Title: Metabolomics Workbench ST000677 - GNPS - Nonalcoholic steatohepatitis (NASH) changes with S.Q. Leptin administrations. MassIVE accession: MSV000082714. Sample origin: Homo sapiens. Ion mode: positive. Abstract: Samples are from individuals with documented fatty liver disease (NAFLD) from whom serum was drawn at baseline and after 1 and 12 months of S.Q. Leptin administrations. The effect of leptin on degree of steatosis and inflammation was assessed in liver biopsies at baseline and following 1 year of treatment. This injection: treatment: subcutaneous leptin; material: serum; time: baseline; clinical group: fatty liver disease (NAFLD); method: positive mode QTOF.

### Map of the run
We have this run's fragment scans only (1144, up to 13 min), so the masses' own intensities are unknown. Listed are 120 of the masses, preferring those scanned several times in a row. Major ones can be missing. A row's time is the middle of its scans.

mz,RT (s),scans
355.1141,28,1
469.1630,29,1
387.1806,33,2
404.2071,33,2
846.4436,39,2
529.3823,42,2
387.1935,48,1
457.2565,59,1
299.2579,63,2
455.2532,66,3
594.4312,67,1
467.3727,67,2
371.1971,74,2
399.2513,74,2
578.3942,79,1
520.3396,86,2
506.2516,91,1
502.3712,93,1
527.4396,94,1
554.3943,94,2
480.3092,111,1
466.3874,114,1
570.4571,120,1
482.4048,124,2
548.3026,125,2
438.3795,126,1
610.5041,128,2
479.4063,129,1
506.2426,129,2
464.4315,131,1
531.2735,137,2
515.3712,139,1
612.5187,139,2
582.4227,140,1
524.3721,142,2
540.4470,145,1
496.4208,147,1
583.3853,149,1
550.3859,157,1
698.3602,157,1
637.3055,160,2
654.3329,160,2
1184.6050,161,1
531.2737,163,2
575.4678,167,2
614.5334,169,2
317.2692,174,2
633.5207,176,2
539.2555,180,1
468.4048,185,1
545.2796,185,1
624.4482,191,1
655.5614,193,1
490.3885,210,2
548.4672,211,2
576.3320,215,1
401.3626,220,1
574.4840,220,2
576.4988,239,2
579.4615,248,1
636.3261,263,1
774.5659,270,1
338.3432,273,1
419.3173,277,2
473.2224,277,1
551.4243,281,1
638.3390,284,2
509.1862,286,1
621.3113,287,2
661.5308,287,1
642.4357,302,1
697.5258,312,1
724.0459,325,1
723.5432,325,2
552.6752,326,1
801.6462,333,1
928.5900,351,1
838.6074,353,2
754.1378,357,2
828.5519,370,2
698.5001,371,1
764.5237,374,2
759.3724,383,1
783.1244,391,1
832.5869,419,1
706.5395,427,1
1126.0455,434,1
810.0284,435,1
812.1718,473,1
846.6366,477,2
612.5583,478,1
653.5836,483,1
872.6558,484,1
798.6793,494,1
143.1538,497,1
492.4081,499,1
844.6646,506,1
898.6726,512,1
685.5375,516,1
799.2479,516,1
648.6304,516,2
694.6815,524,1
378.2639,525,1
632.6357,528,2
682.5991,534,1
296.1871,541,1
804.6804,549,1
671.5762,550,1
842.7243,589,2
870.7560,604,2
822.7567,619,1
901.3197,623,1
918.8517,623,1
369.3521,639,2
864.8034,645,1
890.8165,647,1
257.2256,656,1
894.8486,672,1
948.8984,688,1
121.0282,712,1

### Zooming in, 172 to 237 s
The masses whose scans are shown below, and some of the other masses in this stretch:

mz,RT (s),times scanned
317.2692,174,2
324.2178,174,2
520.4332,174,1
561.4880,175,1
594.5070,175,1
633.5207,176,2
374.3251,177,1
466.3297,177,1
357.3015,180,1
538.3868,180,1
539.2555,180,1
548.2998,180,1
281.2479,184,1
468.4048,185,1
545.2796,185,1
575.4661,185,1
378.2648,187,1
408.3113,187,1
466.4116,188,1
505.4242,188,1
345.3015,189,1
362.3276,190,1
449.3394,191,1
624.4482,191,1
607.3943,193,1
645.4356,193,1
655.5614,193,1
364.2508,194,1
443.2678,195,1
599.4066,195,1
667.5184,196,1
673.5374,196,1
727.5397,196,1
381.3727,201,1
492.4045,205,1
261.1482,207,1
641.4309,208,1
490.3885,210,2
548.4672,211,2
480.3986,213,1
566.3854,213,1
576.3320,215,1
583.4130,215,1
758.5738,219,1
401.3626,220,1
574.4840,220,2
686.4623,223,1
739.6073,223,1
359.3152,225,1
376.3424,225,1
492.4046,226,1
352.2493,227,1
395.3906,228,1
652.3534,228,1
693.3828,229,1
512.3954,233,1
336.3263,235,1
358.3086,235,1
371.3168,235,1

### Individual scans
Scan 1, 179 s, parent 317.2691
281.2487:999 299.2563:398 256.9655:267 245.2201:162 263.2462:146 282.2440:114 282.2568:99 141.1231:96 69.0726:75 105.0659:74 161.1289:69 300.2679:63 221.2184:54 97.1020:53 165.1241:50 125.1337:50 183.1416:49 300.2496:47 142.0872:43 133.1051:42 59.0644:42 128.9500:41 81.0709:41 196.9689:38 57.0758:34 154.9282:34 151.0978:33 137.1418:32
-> Tentatively 9,10-Dihydroxystearic acid, CCCCCCCCC(O)C(O)CCCCCCCC(=O)O or a related isomer (C18H36O4, [M+H]+). Class: Fatty Acyls. A better scan would help confirm this.
Candidates for C18H36O4 [M+H]+, with the chance of each: 9,10-Dihydroxystearic acid, CCCCCCCCC(O)C(O)CCCCCCCC(=O)O (0.30) | 10,11-dihydroxy stearic acid, CCCCCCCC(O)C(O)CCCCCCCCC(=O)O (0.03) | something else (0.67)
Peaks: 97.1020: C7H13+ | 281.2487: C18H33O2+ (2 H2O lost) | 299.2563: C18H35O3+ (H2O lost)

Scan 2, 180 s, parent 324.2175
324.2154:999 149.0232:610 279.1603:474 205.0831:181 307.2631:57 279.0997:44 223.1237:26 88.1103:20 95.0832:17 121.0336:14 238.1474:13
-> Ranked ion formulas (unconfirmed): C18H30NO4+, score 0.59. If right, neutral C18H29NO4, [M+H]+. Under C18H30NO4+: peaks explained: 279.1603 C16H23O4+, 149.0232 C8H5O3+.

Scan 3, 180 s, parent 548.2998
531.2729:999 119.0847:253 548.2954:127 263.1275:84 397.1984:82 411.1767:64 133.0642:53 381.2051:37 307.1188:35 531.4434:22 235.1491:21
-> Ion C33H42NO6+, likely [M+NH4]+ of C33H38O6; structure open.
Peaks: 119.0847: C9H11+ | 133.0642: C9H9O+ | 263.1275: C15H19O4+ | 397.1984: C24H29O5+ (C9H13NO lost) | 531.2729: C33H39O6+ (NH3 lost) | 548.2954: C33H42NO6+ precursor

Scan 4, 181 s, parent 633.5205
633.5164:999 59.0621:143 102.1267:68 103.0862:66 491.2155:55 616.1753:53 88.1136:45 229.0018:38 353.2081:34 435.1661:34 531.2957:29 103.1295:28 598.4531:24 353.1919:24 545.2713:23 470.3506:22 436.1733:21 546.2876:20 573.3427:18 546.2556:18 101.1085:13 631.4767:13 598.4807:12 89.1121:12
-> Fragments with one fitting formula: 103.0862 C4H11N2O+, 102.1267 C6H16N+.

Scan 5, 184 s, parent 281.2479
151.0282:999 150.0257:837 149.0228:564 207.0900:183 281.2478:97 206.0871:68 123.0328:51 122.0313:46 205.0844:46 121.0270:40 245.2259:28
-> Best ion formula, uncertain: C18H33O2+. Another ion of the same compound would help confirm this. Much of the strong signal is not assigned to this ion.

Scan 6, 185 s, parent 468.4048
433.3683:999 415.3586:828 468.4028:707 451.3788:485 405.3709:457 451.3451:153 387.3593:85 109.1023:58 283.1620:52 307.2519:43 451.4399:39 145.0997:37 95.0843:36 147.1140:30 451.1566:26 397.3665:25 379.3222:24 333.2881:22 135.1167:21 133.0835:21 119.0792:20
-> Level 4: C28H54NO4+.
Peaks: 405.3709: C27H49O2+ (CH5NO2 lost) | 415.3586: C28H47O2+ (2 H2O + NH3 lost) | 433.3683: C28H49O3+ (H2O + NH3 lost) | 451.3788: C28H51O4+ (NH3 lost) | 468.4028: C28H54NO4+ precursor

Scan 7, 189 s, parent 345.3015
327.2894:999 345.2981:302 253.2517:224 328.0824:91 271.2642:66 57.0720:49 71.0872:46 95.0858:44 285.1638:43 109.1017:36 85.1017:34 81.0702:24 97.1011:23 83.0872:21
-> The ion is C20H41O4+. Class: Glycerolipids.
Peaks: 95.0858: C7H11+ | 253.2517: C17H33O+ (C3H8O3 lost) | 271.2642: C17H35O2+ (C3H6O2 lost) | 327.2894: C20H39O3+ (H2O lost) | 345.2981: C20H41O4+ precursor

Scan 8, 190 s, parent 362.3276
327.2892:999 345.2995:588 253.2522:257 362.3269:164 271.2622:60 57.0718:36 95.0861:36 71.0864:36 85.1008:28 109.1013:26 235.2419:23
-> Probably MG 17:0, C20H40O4, as [M+NH4]+.
Peaks: 253.2522: C17H33O+ | 271.2622: C17H35O2+ (C3H9NO2 lost) | 327.2892: C20H39O3+ (H2O + NH3 lost) | 345.2995: C20H41O4+ (NH3 lost) | 362.3269: C20H44NO4+ precursor

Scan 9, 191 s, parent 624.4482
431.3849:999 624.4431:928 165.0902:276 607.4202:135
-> Neutral losses: NH3 to 607.4202.

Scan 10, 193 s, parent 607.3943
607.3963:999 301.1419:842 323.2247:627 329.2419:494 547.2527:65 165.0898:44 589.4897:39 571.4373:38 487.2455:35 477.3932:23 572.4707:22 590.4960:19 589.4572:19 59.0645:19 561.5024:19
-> Ranked ion formulas (unconfirmed): C31H56N2NaO8+, score 0.14.

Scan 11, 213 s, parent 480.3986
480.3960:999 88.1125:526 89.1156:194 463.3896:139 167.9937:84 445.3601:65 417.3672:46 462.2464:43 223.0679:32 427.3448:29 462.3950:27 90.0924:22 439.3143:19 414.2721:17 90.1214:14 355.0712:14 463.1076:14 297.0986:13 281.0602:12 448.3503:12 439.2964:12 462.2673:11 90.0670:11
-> Neutral losses: H2O + NH3 to 445.3601. Fragments with one fitting formula: 88.1125 C5H14N+.

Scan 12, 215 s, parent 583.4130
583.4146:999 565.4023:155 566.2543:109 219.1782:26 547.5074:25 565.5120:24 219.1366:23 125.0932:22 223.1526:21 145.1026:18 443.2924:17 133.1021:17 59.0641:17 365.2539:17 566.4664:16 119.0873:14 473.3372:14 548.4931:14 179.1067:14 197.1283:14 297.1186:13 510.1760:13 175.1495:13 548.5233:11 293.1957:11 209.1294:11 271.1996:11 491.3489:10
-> Neutral losses: H2O to 565.4023.

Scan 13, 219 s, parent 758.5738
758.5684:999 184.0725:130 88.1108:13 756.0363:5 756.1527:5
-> Ion C42H81NO8P+, likely [M+H]+ of C42H80NO8P; structure open. Class: Glycerophospholipids.
Peaks: 184.0725: C5H15NO4P+ | 758.5684: C42H81NO8P+ precursor

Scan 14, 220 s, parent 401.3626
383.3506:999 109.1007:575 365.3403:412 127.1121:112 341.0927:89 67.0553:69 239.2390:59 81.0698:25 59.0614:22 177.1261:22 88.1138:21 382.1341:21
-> Ion C24H49O4+, likely [M+H]+ of C24H48O4; structure open. Class: Fatty Acyls.
Peaks: 109.1007: C8H13+ | 127.1121: C8H15O+ | 365.3403: C24H45O2+ (2 H2O lost) | 383.3506: C24H47O3+ (H2O lost)

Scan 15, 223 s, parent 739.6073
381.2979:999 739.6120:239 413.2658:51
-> The ion is C42H84NaO8+.

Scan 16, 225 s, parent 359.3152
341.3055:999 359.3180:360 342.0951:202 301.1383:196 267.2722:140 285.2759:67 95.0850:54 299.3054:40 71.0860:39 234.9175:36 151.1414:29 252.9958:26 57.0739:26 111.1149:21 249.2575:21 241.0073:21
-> Tentatively the lipid MG 18:0 (C21H42O4, [M+H]+). A better scan would help confirm this.
Peaks: 95.0850: C7H11+ | 341.3055: C21H41O3+ (H2O lost) | 359.3180: C21H43O4+ precursor

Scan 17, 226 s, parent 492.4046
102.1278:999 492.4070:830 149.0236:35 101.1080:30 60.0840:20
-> Best ion formula, uncertain: C30H54NO4+.

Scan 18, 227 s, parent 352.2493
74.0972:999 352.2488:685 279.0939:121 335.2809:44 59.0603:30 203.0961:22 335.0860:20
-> Fragments with one fitting formula: 74.0972 C4H12N+. Ranked ion formulas (unconfirmed): C20H34NO4+, score 0.70.

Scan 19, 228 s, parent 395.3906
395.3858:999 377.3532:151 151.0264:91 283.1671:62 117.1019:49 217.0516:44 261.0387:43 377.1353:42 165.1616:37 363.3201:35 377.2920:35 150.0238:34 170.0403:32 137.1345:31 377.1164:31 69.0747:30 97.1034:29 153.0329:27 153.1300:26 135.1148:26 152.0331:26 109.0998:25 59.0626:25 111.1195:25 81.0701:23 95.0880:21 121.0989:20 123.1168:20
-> Fragments with one fitting formula: 123.1168 C9H15+, 117.1019 C5H13N2O+, 81.0701 C6H9+.

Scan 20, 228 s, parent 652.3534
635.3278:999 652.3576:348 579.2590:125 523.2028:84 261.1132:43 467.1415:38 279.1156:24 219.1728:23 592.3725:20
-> Best ion formula, uncertain: C34H56NO7P2+.
Peaks: 261.1132: C15H17O4+ | 523.2028: C26H37O7P2+ (C8H19N lost) | 635.3278: C34H53O7P2+ (NH3 lost) | 652.3576: C34H56NO7P2+ precursor

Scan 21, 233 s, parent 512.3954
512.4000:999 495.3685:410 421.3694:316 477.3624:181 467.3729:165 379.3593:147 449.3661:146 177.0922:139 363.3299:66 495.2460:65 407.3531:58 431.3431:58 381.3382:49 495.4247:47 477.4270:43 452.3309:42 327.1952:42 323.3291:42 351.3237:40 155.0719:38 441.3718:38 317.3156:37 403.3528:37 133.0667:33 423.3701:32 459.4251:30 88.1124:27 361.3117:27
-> Neutral losses: NH3 to 495.3685, CH3NO to 467.3729. Fragments with one fitting formula: 88.1124 C5H14N+.

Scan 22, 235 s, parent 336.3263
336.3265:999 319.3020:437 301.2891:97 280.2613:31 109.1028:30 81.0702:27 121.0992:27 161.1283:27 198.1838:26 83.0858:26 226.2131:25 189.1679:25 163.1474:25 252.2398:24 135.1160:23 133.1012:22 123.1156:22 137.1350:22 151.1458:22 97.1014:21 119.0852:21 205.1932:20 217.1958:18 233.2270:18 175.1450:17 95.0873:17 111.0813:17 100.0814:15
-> Best ion formula, uncertain: C22H42NO+. A better scan would help confirm this.

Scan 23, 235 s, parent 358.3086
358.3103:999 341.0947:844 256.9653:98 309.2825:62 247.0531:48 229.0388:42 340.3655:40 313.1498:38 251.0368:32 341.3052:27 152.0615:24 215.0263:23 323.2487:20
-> The ion is C22H41NNaO+. Another ion of the same compound would help confirm this.

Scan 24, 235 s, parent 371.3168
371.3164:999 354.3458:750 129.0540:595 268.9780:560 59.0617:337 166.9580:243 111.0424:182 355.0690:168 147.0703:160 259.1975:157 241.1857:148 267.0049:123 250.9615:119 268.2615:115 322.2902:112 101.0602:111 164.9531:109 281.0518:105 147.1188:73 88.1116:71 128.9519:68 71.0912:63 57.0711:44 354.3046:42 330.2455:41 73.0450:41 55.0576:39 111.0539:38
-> Fragments with one fitting formula: 101.0602 C5H9O2+, 88.1116 C5H14N+.

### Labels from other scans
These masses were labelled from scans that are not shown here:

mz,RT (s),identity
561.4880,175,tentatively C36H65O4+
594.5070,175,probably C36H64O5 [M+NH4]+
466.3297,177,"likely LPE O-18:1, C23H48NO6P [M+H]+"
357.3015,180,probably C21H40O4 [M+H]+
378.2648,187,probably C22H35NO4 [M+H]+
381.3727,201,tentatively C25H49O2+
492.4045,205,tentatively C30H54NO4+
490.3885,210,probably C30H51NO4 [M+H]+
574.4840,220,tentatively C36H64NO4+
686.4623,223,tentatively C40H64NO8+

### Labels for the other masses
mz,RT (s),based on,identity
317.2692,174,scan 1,"tentatively 9,10-Dihydroxystearic acid or an isomer, C18H36O4 [M+H]+"
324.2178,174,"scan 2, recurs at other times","unlabelled (perhaps background, or a peak's tail)"
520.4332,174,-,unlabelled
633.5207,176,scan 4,unlabelled
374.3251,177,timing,probably [M+NH4]+ of the molecule that gives 357.3015 (C21H40O4)
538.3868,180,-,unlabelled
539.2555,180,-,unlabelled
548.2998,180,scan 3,probably C33H38O6 [M+NH4]+
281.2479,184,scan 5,tentatively C18H33O2+ (the spectrum may be mixed)
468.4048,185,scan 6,C28H54NO4+
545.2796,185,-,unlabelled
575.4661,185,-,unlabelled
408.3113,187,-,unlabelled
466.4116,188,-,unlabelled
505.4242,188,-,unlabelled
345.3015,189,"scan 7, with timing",probably [M+H]+ of the molecule that gives 362.3276 (likely MG 17:0)
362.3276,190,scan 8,"likely MG 17:0, C20H40O4 [M+NH4]+"
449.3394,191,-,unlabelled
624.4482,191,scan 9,unlabelled
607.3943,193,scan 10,unlabelled
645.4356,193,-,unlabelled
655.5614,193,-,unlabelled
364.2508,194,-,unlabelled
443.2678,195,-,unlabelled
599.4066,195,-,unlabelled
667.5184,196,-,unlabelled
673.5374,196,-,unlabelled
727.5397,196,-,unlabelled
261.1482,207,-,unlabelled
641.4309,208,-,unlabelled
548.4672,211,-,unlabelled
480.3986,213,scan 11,unlabelled
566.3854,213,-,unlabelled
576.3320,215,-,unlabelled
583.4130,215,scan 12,unlabelled
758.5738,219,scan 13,probably C42H80NO8P [M+H]+
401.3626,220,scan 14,probably C24H48O4 [M+H]+
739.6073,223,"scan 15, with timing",probably [2M+Na]+ of the molecule that gives 359.3152 (tentatively MG 18:0)
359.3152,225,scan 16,"tentatively MG 18:0, C21H42O4 [M+H]+"
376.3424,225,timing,probably [M+NH4]+ of the molecule that gives 359.3152 (tentatively MG 18:0)
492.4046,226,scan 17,tentatively C30H54NO4+
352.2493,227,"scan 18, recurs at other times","unlabelled (perhaps background, or a peak's tail)"
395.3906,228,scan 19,unlabelled
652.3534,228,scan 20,tentatively C34H56NO7P2+
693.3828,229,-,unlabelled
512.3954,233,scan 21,unlabelled
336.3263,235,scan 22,tentatively C22H42NO+
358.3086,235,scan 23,probably C22H41NNaO+
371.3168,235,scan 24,unlabelled

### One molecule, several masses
- At 180 s, 2 masses probably come from one molecule, C21H40O4: 357.3015 [M+H]+ and 374.3251 [M+NH4]+.
- At 190 s, 2 masses probably come from one molecule, likely MG 17:0 (C20H40O4): 362.3276 [M+NH4]+ and 345.3015 [M+H]+.
- At 225 s, 3 masses probably come from one molecule, tentatively MG 18:0 (C21H42O4): 359.3152 [M+H]+, 376.3424 [M+NH4]+ and 739.6073 [2M+Na]+.